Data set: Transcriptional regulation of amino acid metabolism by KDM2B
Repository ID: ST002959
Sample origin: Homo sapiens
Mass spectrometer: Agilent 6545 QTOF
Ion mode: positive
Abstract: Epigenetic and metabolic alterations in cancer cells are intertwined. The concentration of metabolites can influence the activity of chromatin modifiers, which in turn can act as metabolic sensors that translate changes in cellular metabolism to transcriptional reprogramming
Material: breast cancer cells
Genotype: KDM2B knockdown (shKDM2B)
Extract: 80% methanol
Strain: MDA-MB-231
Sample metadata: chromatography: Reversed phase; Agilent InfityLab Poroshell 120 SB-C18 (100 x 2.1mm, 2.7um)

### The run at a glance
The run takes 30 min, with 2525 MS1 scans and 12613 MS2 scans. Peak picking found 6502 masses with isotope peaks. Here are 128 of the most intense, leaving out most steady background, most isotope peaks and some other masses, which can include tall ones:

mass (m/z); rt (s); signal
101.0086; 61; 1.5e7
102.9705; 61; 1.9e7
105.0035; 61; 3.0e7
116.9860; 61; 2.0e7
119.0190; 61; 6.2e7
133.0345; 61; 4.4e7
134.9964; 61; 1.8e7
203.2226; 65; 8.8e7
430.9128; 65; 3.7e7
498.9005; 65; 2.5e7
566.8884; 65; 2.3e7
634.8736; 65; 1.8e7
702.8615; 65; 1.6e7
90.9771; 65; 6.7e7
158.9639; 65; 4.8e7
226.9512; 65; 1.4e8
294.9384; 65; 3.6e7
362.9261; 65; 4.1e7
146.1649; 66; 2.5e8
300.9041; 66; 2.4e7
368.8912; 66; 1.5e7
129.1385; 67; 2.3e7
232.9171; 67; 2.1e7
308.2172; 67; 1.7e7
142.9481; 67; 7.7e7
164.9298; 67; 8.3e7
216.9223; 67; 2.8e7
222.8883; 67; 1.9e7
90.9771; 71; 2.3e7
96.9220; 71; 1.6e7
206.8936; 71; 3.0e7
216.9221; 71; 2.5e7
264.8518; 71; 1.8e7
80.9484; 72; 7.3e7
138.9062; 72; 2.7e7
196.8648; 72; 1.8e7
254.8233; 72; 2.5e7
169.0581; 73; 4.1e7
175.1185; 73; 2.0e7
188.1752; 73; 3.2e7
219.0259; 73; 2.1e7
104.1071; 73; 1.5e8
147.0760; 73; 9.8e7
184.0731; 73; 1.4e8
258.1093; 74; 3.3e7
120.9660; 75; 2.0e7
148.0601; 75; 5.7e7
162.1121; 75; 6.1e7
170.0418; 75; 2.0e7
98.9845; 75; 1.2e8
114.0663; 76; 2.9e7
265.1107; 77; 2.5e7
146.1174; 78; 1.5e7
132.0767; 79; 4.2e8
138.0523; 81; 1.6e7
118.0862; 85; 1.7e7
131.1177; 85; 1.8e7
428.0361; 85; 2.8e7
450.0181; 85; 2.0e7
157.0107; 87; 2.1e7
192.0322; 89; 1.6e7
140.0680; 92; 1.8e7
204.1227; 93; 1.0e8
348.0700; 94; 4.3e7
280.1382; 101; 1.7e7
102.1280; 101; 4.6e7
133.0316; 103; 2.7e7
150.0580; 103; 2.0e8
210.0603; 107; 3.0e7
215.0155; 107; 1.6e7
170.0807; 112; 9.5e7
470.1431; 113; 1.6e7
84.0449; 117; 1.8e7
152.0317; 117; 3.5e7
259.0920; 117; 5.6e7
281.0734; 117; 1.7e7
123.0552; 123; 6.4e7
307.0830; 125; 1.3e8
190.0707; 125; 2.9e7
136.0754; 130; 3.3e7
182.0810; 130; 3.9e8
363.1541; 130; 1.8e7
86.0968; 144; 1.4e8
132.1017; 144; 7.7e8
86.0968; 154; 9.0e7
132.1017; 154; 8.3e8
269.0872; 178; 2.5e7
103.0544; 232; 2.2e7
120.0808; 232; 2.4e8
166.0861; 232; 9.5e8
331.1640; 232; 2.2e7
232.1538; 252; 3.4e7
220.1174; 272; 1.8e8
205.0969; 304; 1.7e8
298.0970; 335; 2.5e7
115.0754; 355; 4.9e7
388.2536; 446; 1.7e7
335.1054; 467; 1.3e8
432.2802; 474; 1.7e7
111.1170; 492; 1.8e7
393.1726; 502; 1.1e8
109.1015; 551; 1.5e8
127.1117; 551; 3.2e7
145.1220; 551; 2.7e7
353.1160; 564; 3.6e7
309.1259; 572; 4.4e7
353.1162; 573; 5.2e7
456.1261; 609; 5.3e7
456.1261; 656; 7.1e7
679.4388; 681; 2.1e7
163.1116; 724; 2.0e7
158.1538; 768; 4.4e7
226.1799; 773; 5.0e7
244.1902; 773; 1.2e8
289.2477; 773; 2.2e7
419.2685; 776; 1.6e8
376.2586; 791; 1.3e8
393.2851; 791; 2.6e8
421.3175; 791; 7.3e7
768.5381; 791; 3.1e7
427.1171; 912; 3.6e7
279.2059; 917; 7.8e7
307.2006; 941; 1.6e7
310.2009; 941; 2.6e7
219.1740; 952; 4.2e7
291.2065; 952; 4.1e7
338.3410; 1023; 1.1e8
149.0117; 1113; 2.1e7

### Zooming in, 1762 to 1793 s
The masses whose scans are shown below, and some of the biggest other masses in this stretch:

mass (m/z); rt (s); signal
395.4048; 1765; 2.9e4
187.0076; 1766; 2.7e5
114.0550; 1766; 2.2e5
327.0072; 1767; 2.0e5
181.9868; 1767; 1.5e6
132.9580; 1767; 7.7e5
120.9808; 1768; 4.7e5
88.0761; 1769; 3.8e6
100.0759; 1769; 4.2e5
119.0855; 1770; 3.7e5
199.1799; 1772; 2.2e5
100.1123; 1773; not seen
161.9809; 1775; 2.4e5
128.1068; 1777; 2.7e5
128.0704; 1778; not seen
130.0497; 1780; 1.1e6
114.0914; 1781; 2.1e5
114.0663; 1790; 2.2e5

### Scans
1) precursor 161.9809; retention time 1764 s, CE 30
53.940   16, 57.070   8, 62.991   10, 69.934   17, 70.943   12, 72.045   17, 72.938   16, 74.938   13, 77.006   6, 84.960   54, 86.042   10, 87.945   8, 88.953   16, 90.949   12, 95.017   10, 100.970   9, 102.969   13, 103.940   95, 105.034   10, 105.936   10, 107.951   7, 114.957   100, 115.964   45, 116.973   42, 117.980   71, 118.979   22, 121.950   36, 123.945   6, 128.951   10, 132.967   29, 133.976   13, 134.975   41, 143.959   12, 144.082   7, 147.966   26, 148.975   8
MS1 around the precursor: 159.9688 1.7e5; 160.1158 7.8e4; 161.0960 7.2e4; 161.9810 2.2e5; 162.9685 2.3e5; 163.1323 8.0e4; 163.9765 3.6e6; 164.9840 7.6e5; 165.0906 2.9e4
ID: Likely inorganic or metal-containing ion. Estimated probability 0.80.

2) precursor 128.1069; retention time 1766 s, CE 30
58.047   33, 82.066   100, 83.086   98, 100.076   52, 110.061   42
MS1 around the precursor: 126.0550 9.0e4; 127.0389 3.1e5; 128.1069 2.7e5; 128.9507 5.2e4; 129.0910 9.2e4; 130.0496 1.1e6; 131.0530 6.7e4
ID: C7H14NO+; most likely C7H13NO as [M+H]+. No structure assigned. Estimated probability 0.78.
Peak assignments: 82.066 C5H8N+ loss of C2H6O; 83.086 C6H11+ loss of CH3NO; 100.076 C5H10NO+ loss of C2H4

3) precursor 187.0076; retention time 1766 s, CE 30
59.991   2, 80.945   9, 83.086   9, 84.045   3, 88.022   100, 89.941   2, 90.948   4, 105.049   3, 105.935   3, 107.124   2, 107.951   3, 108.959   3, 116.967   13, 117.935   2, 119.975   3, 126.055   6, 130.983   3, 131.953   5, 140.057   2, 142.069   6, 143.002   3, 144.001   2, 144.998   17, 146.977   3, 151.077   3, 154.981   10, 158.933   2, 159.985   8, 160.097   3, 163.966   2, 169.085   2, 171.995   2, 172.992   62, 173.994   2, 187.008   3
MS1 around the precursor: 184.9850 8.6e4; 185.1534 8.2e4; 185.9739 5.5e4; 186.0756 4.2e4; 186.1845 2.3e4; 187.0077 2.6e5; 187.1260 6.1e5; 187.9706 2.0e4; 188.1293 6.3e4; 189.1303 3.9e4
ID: No confident formula. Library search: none. The spectrum may be mixed.

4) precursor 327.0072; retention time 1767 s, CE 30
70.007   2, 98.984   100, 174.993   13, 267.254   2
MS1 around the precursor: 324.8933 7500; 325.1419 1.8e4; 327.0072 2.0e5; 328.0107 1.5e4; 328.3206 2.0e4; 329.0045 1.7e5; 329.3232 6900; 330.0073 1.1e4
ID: [M+H]+ of C9H18Cl3O4P; a weak lead is Tris(2-chloropropyl) phosphate, CC(Cl)COP(=O)(OCC(C)Cl)OCC(C)Cl or something close to it. Estimated probability 0.54. Class: Organic phosphoric acids and derivatives.
Ranked candidates for C9H18Cl3O4P [M+H]+: Tris(2-chloropropyl) phosphate, CC(Cl)COP(=O)(OCC(C)Cl)OCC(C)Cl 0.13; Tris(1-chloro-2-propyl)phosphate, CC(CCl)OP(=O)(OC(C)CCl)OC(C)CCl 0.07; not listed 0.80

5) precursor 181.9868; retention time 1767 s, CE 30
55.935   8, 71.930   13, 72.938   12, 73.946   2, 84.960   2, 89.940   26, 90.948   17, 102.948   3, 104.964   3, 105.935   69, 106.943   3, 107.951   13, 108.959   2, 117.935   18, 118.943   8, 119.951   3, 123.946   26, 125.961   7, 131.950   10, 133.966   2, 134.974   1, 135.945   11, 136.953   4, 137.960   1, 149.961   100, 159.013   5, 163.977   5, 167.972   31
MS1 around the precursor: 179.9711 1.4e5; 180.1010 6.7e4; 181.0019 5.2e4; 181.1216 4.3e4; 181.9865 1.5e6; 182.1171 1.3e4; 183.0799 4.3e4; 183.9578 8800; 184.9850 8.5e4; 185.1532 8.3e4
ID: Likely inorganic or metal-containing ion. Estimated probability 0.80.

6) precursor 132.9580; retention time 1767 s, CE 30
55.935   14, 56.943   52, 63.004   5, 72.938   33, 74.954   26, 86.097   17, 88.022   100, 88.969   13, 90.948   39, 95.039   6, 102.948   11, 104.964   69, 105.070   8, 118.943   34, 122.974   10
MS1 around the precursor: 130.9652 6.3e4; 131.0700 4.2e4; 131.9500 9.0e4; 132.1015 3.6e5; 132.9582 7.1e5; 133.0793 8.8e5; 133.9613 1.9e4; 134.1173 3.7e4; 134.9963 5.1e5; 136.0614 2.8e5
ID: Likely inorganic or metal-containing ion. Estimated probability 0.80. The spectrum may be mixed.

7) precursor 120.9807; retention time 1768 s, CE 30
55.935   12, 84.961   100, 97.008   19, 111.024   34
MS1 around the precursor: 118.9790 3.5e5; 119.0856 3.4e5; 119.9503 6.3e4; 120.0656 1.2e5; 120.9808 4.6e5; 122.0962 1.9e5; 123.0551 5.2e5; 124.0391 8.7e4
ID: Likely inorganic or metal-containing ion. A better scan would help confirm this. Estimated probability 0.78.

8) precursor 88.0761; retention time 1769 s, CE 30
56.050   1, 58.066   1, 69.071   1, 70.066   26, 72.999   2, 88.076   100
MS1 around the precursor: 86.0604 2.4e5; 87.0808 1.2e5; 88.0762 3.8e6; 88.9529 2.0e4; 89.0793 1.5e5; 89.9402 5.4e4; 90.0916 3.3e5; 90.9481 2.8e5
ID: Ion formula C4H10NO+; adduct and structure open. Estimated probability 0.92.
Peak assignments: 70.066 C4H8N+ loss of H2O; 88.076 C4H10NO+ precursor
Ranked candidates: Diethanolamine, OCCNCCO as [M+H-H2O]+ 0.28; 1,2-dimethylaziridin-2-ol, CN1CC1(C)O as [M+H]+ 0.05; 2-(1-Aziridinyl)ethanol, OCCN1CC1 as [M+H]+ 0.04; not listed 0.63

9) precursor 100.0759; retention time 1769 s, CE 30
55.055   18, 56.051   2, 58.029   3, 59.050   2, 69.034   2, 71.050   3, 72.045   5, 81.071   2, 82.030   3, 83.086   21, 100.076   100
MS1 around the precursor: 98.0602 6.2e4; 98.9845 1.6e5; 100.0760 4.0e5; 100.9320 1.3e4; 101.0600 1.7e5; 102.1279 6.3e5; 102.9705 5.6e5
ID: Best ion formula, uncertain: C5H10NO+. Estimated probability 0.85.
Peak assignments: 55.055 C4H7+ loss of CH3NO; 56.051 C3H6N+ loss of C2H4O; 58.029 C2H4NO+ loss of C3H6; 59.050 C3H7O+ loss of C2H3N; 69.034 C4H5O+ loss of CH5N; 71.050 C4H7O+ loss of CH3N; 72.045 C3H6NO+ loss of C2H4; 100.076 C5H10NO+ precursor

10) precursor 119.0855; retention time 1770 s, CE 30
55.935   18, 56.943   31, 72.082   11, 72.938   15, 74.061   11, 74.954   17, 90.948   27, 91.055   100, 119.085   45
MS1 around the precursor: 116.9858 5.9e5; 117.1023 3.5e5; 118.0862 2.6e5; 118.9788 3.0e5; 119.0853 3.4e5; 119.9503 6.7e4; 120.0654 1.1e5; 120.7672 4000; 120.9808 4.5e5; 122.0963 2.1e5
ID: Ion formula C9H11+; adduct and structure open. Possibly formed in the source.

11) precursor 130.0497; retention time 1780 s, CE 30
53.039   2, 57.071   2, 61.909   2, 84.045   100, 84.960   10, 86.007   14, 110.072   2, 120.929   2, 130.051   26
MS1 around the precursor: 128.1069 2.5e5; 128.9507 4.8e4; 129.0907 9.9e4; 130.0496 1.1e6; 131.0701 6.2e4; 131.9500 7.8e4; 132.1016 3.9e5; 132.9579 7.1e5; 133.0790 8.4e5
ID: Ion formula C5H8NO3+; adduct and structure open. Estimated probability 0.99. Class: Carboxylic acids and derivatives.
Peak assignments: 84.045 C4H6NO+ loss of CH2O2; 130.051 C5H8NO3+ precursor

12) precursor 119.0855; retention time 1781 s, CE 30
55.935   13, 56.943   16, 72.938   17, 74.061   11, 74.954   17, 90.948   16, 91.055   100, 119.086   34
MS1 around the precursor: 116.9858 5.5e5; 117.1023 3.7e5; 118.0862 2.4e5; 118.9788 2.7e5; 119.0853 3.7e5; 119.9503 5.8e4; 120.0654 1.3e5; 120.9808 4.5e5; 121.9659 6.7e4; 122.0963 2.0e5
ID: Ion formula C9H11+; adduct and structure open. Possibly formed in the source. Estimated probability 0.98.
Peak assignments: 91.055 C7H7+ loss of C2H4; 119.086 C9H11+ precursor

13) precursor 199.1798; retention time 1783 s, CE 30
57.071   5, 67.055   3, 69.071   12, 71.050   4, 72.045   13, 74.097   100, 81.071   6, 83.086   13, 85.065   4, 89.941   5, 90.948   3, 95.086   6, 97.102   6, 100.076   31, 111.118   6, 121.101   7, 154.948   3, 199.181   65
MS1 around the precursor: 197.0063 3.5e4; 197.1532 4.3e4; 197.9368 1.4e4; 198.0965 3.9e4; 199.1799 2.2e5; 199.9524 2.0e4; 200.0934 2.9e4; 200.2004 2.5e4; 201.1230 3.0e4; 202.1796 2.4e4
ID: C11H23N2O+; most likely C11H22N2O as [M+H]+. No structure assigned. Estimated probability 0.96. Class: Organic carbonic acids and derivatives.
Peak assignments: 57.071 C4H9+; 69.071 C5H9+; 72.045 C3H6NO+; 74.097 C4H12N+; 81.071 C6H9+; 83.086 C6H11+; 85.065 C5H9O+; 95.086 C7H11+; 97.102 C7H13+; 100.076 C5H10NO+ loss of C6H13N; 111.118 C8H15+ loss of C3H8N2O; 121.101 C9H13+; 199.181 C11H23N2O+ precursor
Ranked candidates for C11H22N2O [M+H]+: 3-cyclohexyl-1,1-diethylurea, CCN(CC)C(=O)NC1CCCCC1 0.27; not listed 0.73

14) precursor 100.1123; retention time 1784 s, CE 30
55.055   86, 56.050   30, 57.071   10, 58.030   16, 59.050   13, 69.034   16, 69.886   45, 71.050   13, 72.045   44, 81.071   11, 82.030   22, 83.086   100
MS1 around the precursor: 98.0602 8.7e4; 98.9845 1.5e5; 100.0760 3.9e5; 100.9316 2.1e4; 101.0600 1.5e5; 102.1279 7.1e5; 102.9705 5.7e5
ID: C6H14N+; most likely C6H13N as [M+H]+. No structure assigned. Estimated probability 0.94.
Peak assignments: 55.055 C4H7+ loss of C2H7N; 56.050 C3H6N+ loss of C3H8; 57.071 C4H9+ loss of C2H5N; 83.086 C6H11+ loss of NH3
Ranked candidates for C6H13N [M+H]+: Cyclohexylamine, NC1CCCCC1 0.43; not listed 0.57

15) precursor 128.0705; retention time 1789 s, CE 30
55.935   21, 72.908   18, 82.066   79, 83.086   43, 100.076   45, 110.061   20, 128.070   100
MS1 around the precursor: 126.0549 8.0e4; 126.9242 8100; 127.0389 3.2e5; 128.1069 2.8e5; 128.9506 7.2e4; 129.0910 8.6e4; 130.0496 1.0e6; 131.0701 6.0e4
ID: Ion formula C6H10NO2+; adduct and structure open. Estimated probability 1.00.
Peak assignments: 82.066 C5H8N+ loss of CH2O2; 100.076 C5H10NO+ loss of CO; 110.061 C6H8NO+ loss of H2O; 128.070 C6H10NO2+ precursor

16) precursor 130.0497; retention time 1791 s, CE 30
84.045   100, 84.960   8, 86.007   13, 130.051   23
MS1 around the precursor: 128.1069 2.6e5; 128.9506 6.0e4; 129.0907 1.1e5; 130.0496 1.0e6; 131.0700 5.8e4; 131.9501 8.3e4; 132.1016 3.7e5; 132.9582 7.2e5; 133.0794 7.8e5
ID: Ion formula C5H8NO3+; adduct and structure open. Estimated probability 0.99. Class: Carboxylic acids and derivatives.
Peak assignments: 84.045 C4H6NO+ loss of CH2O2; 130.051 C5H8NO3+ precursor

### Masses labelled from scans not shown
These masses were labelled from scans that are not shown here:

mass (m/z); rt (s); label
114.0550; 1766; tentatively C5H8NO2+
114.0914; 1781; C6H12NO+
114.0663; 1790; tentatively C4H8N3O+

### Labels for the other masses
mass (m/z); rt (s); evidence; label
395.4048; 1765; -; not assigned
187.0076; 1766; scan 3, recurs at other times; not assigned (perhaps background, or a peak's tail)
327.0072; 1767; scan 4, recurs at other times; tentatively Tris(2-chloropropyl) phosphate or an isomer, C9H18Cl3O4P [M+H]+, usually a lab contaminant (perhaps background, or a peak's tail)
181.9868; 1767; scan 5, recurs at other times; probably an inorganic or metal-containing ion (perhaps background, or a peak's tail)
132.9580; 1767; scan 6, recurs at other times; probably an inorganic or metal-containing ion (perhaps background, or a peak's tail)
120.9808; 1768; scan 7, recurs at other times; probably an inorganic or metal-containing ion (perhaps background, or a peak's tail)
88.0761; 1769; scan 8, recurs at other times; C4H10NO+ (perhaps background, or a peak's tail)
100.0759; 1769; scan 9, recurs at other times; tentatively C5H10NO+ (perhaps background, or a peak's tail)
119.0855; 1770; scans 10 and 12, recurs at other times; probably C9H11+ (perhaps background, or a peak's tail)
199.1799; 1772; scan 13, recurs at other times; probably C11H22N2O [M+H]+ (perhaps background, or a peak's tail)
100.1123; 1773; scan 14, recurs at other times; probably C6H13N [M+H]+ (not in the survey scan, so doubtful) (perhaps background, or a peak's tail)
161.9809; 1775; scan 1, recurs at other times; probably an inorganic or metal-containing ion (perhaps background, or a peak's tail)
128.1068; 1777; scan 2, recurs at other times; probably C7H13NO [M+H]+ (perhaps background, or a peak's tail)
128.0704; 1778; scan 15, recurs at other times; C6H10NO2+ (not in the survey scan, so doubtful) (perhaps background, or a peak's tail)
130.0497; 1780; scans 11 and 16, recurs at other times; C5H8NO3+ (perhaps background, or a peak's tail)